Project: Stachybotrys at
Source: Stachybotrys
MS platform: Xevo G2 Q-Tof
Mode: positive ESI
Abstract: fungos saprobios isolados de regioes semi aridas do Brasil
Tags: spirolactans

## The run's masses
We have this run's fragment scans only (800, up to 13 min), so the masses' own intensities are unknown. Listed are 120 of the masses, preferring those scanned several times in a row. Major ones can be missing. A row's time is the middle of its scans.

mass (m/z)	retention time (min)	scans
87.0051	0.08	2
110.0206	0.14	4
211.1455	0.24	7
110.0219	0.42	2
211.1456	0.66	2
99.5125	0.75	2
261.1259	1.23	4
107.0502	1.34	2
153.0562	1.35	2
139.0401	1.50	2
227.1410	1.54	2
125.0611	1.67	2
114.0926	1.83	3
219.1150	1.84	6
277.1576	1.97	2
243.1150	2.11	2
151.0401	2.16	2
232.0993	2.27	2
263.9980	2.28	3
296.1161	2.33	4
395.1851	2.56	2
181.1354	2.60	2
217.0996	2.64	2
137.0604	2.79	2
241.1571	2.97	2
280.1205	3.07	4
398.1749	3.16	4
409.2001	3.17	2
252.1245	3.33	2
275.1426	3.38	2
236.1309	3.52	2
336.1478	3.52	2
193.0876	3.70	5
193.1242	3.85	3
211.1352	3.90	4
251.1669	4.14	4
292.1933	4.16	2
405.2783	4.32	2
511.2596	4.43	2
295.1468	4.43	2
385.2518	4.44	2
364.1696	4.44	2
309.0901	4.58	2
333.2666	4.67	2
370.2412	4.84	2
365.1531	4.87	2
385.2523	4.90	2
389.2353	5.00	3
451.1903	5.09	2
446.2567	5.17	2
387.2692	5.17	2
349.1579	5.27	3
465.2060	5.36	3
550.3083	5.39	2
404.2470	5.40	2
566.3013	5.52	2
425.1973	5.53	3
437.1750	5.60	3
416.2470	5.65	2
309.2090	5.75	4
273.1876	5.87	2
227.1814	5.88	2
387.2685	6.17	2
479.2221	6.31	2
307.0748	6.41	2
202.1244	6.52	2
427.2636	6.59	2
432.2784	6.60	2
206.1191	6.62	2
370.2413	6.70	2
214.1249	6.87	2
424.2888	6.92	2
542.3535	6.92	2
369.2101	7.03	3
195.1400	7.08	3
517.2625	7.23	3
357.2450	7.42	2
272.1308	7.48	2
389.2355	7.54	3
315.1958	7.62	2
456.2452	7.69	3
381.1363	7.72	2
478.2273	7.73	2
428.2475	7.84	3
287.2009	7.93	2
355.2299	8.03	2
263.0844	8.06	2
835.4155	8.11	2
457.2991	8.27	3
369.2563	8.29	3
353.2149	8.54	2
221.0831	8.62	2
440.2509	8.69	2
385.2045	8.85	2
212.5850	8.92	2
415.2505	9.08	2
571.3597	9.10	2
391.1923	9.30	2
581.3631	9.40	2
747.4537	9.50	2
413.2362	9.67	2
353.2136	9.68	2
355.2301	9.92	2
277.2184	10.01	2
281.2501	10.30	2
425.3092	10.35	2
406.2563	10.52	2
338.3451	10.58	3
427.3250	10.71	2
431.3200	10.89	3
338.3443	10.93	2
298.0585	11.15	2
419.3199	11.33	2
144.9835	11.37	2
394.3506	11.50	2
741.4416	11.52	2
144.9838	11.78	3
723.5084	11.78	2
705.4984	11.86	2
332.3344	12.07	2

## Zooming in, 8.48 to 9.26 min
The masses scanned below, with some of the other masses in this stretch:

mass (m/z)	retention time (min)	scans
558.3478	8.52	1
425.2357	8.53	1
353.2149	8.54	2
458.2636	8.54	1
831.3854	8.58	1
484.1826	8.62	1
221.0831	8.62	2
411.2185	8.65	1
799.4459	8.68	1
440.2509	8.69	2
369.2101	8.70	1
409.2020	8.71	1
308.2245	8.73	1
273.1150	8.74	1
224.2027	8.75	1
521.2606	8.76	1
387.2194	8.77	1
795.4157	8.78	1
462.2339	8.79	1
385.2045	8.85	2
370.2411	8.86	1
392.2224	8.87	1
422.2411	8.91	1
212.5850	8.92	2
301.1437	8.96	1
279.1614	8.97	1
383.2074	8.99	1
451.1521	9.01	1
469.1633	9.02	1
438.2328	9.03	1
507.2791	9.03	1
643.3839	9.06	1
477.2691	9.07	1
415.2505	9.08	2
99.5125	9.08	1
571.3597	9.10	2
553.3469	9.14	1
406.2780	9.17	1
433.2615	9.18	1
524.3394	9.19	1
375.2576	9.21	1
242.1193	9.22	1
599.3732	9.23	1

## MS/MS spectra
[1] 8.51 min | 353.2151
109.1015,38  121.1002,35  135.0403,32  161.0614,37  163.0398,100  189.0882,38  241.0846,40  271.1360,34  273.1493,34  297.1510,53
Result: Best ion formula, uncertain: C23H29O3+. Much of the strong signal is not assigned to this ion.

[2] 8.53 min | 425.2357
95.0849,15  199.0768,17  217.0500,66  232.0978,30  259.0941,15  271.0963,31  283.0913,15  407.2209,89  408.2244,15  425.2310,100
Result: Best ion formula, uncertain: C26H33O5+.
Peaks:
- m/z 425.2310 C26H33O5+ precursor
- m/z 407.2209 C26H31O4+ (loss of H2O)
- m/z 271.0963 C16H15O4+ (loss of C10H18O)
- m/z 217.0500 C12H9O4+
- m/z 95.0849 C7H11+

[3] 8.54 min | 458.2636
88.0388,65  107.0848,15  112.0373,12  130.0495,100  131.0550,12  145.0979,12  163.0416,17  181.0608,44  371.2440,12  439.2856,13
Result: Low-mass fragments fit 130.0495 C5H8NO3+, 107.0848 C8H11+, 88.0388 C3H6NO2+.

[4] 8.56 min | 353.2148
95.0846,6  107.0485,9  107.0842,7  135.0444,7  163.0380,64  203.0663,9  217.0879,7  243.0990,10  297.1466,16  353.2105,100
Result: Ion formula C23H29O3+; adduct and structure open.
Peaks:
- m/z 353.2105 C23H29O3+ precursor
- m/z 297.1466 C19H21O3+ (loss of C4H8)
- m/z 163.0380 C9H7O3+ (loss of C14H22)
- m/z 135.0444 C8H7O2+
- m/z 107.0842 C8H11+
- m/z 107.0485 C7H7O+
- m/z 95.0846 C7H11+

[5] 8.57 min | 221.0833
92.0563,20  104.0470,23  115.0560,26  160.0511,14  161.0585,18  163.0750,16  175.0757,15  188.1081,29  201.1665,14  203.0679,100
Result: Ion formula C12H13O4+; adduct and structure open. Much of the strong signal is not assigned to this ion.

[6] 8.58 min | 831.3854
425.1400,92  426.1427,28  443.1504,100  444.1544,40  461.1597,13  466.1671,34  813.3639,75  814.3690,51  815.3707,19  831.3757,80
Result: Best ion formula, uncertain: C41H60NaO16+.
Peaks:
- m/z 831.3757 C41H60NaO16+ precursor
- m/z 814.3690 C41H59NaO15+•
- m/z 813.3639 C41H58NaO15+ (loss of H2O)
- m/z 461.1597 C18H30NaO12+

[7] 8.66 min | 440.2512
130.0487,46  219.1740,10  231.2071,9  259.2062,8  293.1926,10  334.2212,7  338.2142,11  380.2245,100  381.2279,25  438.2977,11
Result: Best ion formula, uncertain: C23H38NO5S+.
Peaks:
- m/z 380.2245 C21H34NO3S+ (loss of C2H4O2)
- m/z 338.2142 C19H32NO2S+ (loss of C4H6O3)
- m/z 334.2212 C20H32NOS+ (loss of C3H6O4)
- m/z 293.1926 C18H29OS+ (loss of C5H9NO4)
- m/z 259.2062 C18H27O+ (loss of C5H11NO4S)
- m/z 219.1740 C15H23O+
- m/z 130.0487 C5H8NO3+

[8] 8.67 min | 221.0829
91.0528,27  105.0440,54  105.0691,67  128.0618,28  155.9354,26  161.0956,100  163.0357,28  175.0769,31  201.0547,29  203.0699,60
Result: Ion formula C12H13O4+; adduct and structure open.

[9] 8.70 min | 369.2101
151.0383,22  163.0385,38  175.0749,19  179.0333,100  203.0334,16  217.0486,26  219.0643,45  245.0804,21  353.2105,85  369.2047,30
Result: Ion formula C23H29O4+; adduct and structure open.
Peaks:
- m/z 369.2047 C23H29O4+ precursor
- m/z 245.0804 C14H13O4+ (loss of C9H16)
- m/z 219.0643 C12H11O4+ (loss of C11H18)
- m/z 217.0486 C12H9O4+ (loss of C11H20)
- m/z 203.0334 C11H7O4+ (loss of C12H22)
- m/z 179.0333 C9H7O4+ (loss of C14H22)
- m/z 175.0749 C11H11O2+ (loss of C12H18O2)
- m/z 163.0385 C9H7O3+
- m/z 151.0383 C8H7O3+

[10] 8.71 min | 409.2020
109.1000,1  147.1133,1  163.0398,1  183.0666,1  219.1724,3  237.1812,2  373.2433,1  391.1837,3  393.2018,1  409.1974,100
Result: Best ion formula, uncertain: C23H30NaO5+.

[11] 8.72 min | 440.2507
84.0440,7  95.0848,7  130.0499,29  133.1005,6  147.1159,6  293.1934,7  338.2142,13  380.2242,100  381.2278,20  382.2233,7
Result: Best ion formula, uncertain: C23H38NO5S+.
Peaks:
- m/z 380.2242 C21H34NO3S+ (loss of C2H4O2)
- m/z 338.2142 C19H32NO2S+ (loss of C4H6O3)
- m/z 293.1934 C18H29OS+ (loss of C5H9NO4)
- m/z 147.1159 C11H15+
- m/z 133.1005 C10H13+
- m/z 130.0499 C5H8NO3+
- m/z 95.0848 C7H11+
- m/z 84.0440 C4H6NO+

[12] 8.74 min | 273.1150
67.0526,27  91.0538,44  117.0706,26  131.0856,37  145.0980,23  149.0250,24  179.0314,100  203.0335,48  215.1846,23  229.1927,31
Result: Best ion formula, uncertain: C16H17O4+. Much of the strong signal is not assigned to this ion.

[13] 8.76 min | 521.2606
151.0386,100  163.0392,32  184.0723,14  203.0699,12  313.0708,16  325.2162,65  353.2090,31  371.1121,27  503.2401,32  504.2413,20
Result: Unassigned.

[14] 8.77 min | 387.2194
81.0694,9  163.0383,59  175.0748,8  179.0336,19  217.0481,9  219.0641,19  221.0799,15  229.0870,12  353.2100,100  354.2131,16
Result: Ion C23H31O5+, likely [M+H]+ of C23H30O5; structure open.
Peaks:
- m/z 229.0870 C14H13O3+ (loss of C9H18O2)
- m/z 221.0799 C12H13O4+ (loss of C11H18O)
- m/z 219.0641 C12H11O4+ (loss of C11H20O)
- m/z 217.0481 C12H9O4+ (loss of C11H22O)
- m/z 179.0336 C9H7O4+
- m/z 175.0748 C11H11O2+
- m/z 163.0383 C9H7O3+
- m/z 81.0694 C6H9+

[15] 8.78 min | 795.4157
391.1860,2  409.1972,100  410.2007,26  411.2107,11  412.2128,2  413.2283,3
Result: Elutes with scan 14, and together they fit one molecule, C23H30O5, as [M+H]+ there and [2M+Na]+ here. Going by this scan only: Best ion formula, uncertain: C32H70NaO16P2+. Likely class: Organic phosphoric acids and derivatives.

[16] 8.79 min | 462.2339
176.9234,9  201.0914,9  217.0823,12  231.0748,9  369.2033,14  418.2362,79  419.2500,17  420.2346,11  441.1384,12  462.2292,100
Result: Best ion formula, uncertain: C23H37NNaO5S+. This ion alone may not settle the call.
Peaks:
- m/z 462.2292 C23H37NNaO5S+ precursor
- m/z 418.2362 C22H37NNaO3S+ (loss of CO2)
- m/z 369.2033 C21H30NaO4+ (loss of C2H7NOS)
- m/z 217.0823 C11H14NaO3+

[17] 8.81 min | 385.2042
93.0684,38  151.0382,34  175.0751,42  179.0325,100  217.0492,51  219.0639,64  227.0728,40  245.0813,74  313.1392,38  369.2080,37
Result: Ion C23H29O5+, likely [M+H]+ of C23H28O5; structure open.
Candidates for C23H28O5 [M+H]+, with the chance of each:
- Phomoarcherin B, CC12CCC3C(C)(C)C(=O)CCC3(C)C1Cc1c(O)cc3c(c1O2)COC3=O (0.14)
- other (0.86)
Peaks:
- m/z 245.0813 C14H13O4+ (loss of C9H16O)
- m/z 219.0639 C12H11O4+ (loss of C11H18O)
- m/z 217.0492 C12H9O4+ (loss of C11H20O)
- m/z 179.0325 C9H7O4+
- m/z 175.0751 C11H11O2+
- m/z 151.0382 C8H7O3+

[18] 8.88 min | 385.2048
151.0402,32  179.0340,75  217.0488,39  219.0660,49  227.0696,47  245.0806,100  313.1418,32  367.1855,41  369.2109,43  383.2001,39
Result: Ion C23H29O5+, likely [M+H]+ of C23H28O5; structure open.
Peaks:
- m/z 313.1418 C19H21O4+ (loss of C4H8O)
- m/z 245.0806 C14H13O4+ (loss of C9H16O)
- m/z 227.0696 C14H11O3+ (loss of C9H18O2)
- m/z 219.0660 C12H11O4+ (loss of C11H18O)
- m/z 217.0488 C12H9O4+ (loss of C11H20O)
- m/z 179.0340 C9H7O4+

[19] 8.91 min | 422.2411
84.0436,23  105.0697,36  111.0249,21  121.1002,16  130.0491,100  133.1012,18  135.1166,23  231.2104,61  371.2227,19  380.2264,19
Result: Candidate ion formulas, none certain: C23H36NO4S+ 0.24. Neutral losses: C2H2O to 380.2264. Low-mass fragments fit 135.1166 C10H15+, 133.1012 C10H13+, 130.0491 C5H8NO3+, 105.0697 C8H9+, 84.0436 C4H6NO+. Commonly read as 84.0436 (glutamate or glutamine fragment), though other structures fit.

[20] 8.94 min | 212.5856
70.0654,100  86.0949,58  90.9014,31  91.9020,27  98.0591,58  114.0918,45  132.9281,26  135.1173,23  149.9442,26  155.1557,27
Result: Unknown.

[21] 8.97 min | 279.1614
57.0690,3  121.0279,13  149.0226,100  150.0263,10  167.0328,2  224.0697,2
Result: [M+H]+ of C16H22O4; a weak lead is Dibutyl phthalate, CCCCOC(=O)c1ccccc1C(=O)OCCCC or something close to it. Likely class: Benzene and substituted derivatives.
Peaks:
- m/z 149.0226 C8H5O3+ (loss of C8H18O)
- m/z 121.0279 C7H5O2+ (loss of C9H18O2)

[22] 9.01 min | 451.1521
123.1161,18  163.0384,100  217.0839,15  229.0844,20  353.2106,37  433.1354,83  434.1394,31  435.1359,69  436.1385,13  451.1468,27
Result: Neutral losses: H2O to 433.1354. Low-mass fragments fit 123.1161 C9H15+.

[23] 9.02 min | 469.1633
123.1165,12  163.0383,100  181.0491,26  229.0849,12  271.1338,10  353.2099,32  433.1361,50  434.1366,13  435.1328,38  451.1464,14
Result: Neutral losses: H2O to 451.1464, 2 H2O to 433.1361. Low-mass fragments fit 123.1165 C9H15+.

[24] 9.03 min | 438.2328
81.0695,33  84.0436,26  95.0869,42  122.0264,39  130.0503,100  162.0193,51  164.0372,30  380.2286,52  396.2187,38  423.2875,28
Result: Neutral losses: C2H2O to 396.2187. Low-mass fragments fit 130.0503 C5H8NO3+, 84.0436 C4H6NO+, 81.0695 C6H9+. Commonly read as 84.0436 (glutamate or glutamine fragment), though other structures fit.

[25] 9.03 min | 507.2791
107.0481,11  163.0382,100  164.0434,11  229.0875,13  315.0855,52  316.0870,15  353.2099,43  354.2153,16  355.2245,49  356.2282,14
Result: Best ion formula, uncertain: C31H39O6+.
Peaks:
- m/z 355.2245 C23H31O3+ (loss of C8H8O3)
- m/z 353.2099 C23H29O3+ (loss of C8H10O3)
- m/z 315.0855 C17H15O6+ (loss of C14H24)
- m/z 163.0382 C9H7O3+
- m/z 107.0481 C7H7O+

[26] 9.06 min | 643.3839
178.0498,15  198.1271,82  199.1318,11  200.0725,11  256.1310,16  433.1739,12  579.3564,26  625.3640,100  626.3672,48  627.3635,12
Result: Neutral losses: H2O to 625.3640.

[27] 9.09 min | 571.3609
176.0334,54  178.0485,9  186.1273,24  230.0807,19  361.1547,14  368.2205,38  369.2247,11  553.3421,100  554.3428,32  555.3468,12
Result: Neutral losses: H2O to 553.3421.

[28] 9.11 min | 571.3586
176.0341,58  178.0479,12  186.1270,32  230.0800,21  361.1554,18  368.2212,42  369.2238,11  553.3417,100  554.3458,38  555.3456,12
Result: Neutral losses: H2O to 553.3417.

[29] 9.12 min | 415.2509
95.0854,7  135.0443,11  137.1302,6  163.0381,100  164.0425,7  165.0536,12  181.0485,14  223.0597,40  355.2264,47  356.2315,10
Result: Ion C25H35O5+, likely [M+H]+ of C25H34O5; structure open.
Candidates for C25H34O5 [M+H]+, with the chance of each:
- CC(=O)OCc1cc(O)c(CC=C(C)CCC=C(C)CCC=C(C)C)c(O)c1C=O (in silico) (0.13)
- CC(=O)OCc1cc(O)c2c(c1C=O)OC1(C2)C(C)CCC2C(C)(C)CCCC21C (in silico) (0.04)
- other (0.83)
Peaks:
- m/z 355.2264 C23H31O3+ (loss of C2H4O2)
- m/z 223.0597 C11H11O5+ (loss of C14H24)
- m/z 181.0485 C9H9O4+
- m/z 165.0536 C9H9O3+
- m/z 163.0381 C9H7O3+
- m/z 135.0443 C8H7O2+
- m/z 95.0854 C7H11+

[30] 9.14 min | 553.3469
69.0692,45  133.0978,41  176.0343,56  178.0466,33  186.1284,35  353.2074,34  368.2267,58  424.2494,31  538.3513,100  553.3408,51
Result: Low-mass fragments fit 69.0692 C5H9+.

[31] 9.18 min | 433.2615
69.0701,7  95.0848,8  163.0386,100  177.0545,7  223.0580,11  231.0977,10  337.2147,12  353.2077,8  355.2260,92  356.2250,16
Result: Ion C25H37O6+, likely [M+H]+ of C25H36O6; structure open.
Candidates for C25H36O6 [M+H]+, with the chance of each:
- CC(=O)OCc1cc(O)c(CC=C(C)CCC=C(C)CCCC(C)(C)O)c(O)c1C=O (in silico) (0.13)
- other (0.87)
Peaks:
- m/z 355.2260 C23H31O3+ (loss of C2H6O3)
- m/z 337.2147 C23H29O2+
- m/z 177.0545 C10H9O3+
- m/z 163.0386 C9H7O3+
- m/z 95.0848 C7H11+
- m/z 69.0701 C5H9+

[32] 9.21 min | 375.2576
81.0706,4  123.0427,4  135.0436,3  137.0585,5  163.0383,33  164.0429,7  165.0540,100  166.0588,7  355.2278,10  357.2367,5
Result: Ion C23H35O4+, likely [M+H]+ of C23H34O4; structure open.
Candidates for C23H34O4 [M+H]+, with the chance of each:
- C=C(CCC1C(C)CCCC1(C)C)C(O)Cc1c(O)cc(C)c(C=O)c1O (0.26)
- CC(=CCc1c(O)cc(C)c(C=O)c1O)CCC=C(C)CCCC(C)(C)O (in silico) (0.04)
- other (0.70)
Peaks:
- m/z 165.0540 C9H9O3+
- m/z 163.0383 C9H7O3+
- m/z 137.0585 C8H9O2+

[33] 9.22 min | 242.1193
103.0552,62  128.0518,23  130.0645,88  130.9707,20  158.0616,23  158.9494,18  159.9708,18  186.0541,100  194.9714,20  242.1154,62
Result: Ion C15H16NO2+, likely [M+H]+ of C15H15NO2; structure open. Much of the strong signal is not assigned to this ion.

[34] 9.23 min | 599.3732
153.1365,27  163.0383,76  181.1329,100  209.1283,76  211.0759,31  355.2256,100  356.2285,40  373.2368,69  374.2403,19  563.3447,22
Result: Candidate ion formulas, none certain: C34H51N2O7+ 0.39. Neutral losses: 2 H2O to 563.3447.

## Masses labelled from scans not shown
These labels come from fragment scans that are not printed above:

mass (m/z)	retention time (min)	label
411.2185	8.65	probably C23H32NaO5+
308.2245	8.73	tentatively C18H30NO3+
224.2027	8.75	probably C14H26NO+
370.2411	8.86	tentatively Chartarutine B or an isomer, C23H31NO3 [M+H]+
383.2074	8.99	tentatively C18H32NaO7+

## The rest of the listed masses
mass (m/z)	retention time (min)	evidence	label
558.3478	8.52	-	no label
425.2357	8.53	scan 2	tentatively C26H33O5+
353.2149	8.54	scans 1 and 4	tentatively C23H29O3+ (the spectrum may be mixed)
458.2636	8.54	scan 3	no label
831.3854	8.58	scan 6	tentatively C41H60NaO16+
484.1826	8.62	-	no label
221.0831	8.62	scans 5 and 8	probably C12H13O4+ (the spectrum may be mixed)
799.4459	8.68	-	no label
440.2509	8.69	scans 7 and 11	tentatively C23H38NO5S+
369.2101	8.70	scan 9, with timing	probably [M+H-H2O]+ of the molecule that gives 387.2194 (C23H30O5)
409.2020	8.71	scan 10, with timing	probably [M+Na]+ of the molecule that gives 387.2194 (C23H30O5)
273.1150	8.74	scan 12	tentatively C16H17O4+ (the spectrum may be mixed)
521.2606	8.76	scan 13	no label
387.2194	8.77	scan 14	probably C23H30O5 [M+H]+
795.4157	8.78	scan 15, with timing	tentatively C32H70NaO16P2+, though it may just be [2M+Na]+ of the molecule that gives 387.2194 (C23H30O5)
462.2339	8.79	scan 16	tentatively C23H37NNaO5S+
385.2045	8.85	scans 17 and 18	probably C23H28O5 [M+H]+
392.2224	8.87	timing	probably [M+Na]+ of the molecule that gives 370.2411 (tentatively Chartarutine B or an isomer)
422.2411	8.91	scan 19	no label
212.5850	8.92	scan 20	no label
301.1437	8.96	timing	probably [M+Na]+ of the molecule that gives 279.1614 (tentatively Dibutyl phthalate or an isomer), usually a lab contaminant
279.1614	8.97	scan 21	tentatively Dibutyl phthalate or an isomer, C16H22O4 [M+H]+, usually a lab contaminant
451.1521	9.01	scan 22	no label
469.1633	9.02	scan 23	no label
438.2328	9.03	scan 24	no label
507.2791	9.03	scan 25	tentatively C31H39O6+
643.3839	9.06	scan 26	no label
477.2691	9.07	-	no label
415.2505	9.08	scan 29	probably C25H34O5 [M+H]+
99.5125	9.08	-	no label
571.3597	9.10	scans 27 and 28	no label
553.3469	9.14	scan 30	no label
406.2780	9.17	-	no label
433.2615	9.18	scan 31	probably C25H36O6 [M+H]+
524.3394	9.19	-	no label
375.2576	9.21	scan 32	probably C23H34O4 [M+H]+
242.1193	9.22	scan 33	probably C15H15NO2 [M+H]+ (the spectrum may be mixed)
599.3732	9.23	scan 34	no label

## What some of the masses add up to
- At 8.77 min, 3 masses probably come from one molecule, C23H30O5: 387.2194 [M+H]+, 409.2020 [M+Na]+ and 369.2101 [M+H-H2O]+.
- At 8.86 min, 2 masses probably come from one molecule, tentatively Chartarutine B or an isomer (C23H31NO3): 370.2411 [M+H]+ and 392.2224 [M+Na]+.
- At 8.97 min, 2 masses probably come from one molecule, tentatively Dibutyl phthalate or an isomer (C16H22O4), usually a lab contaminant: 279.1614 [M+H]+ and 301.1437 [M+Na]+.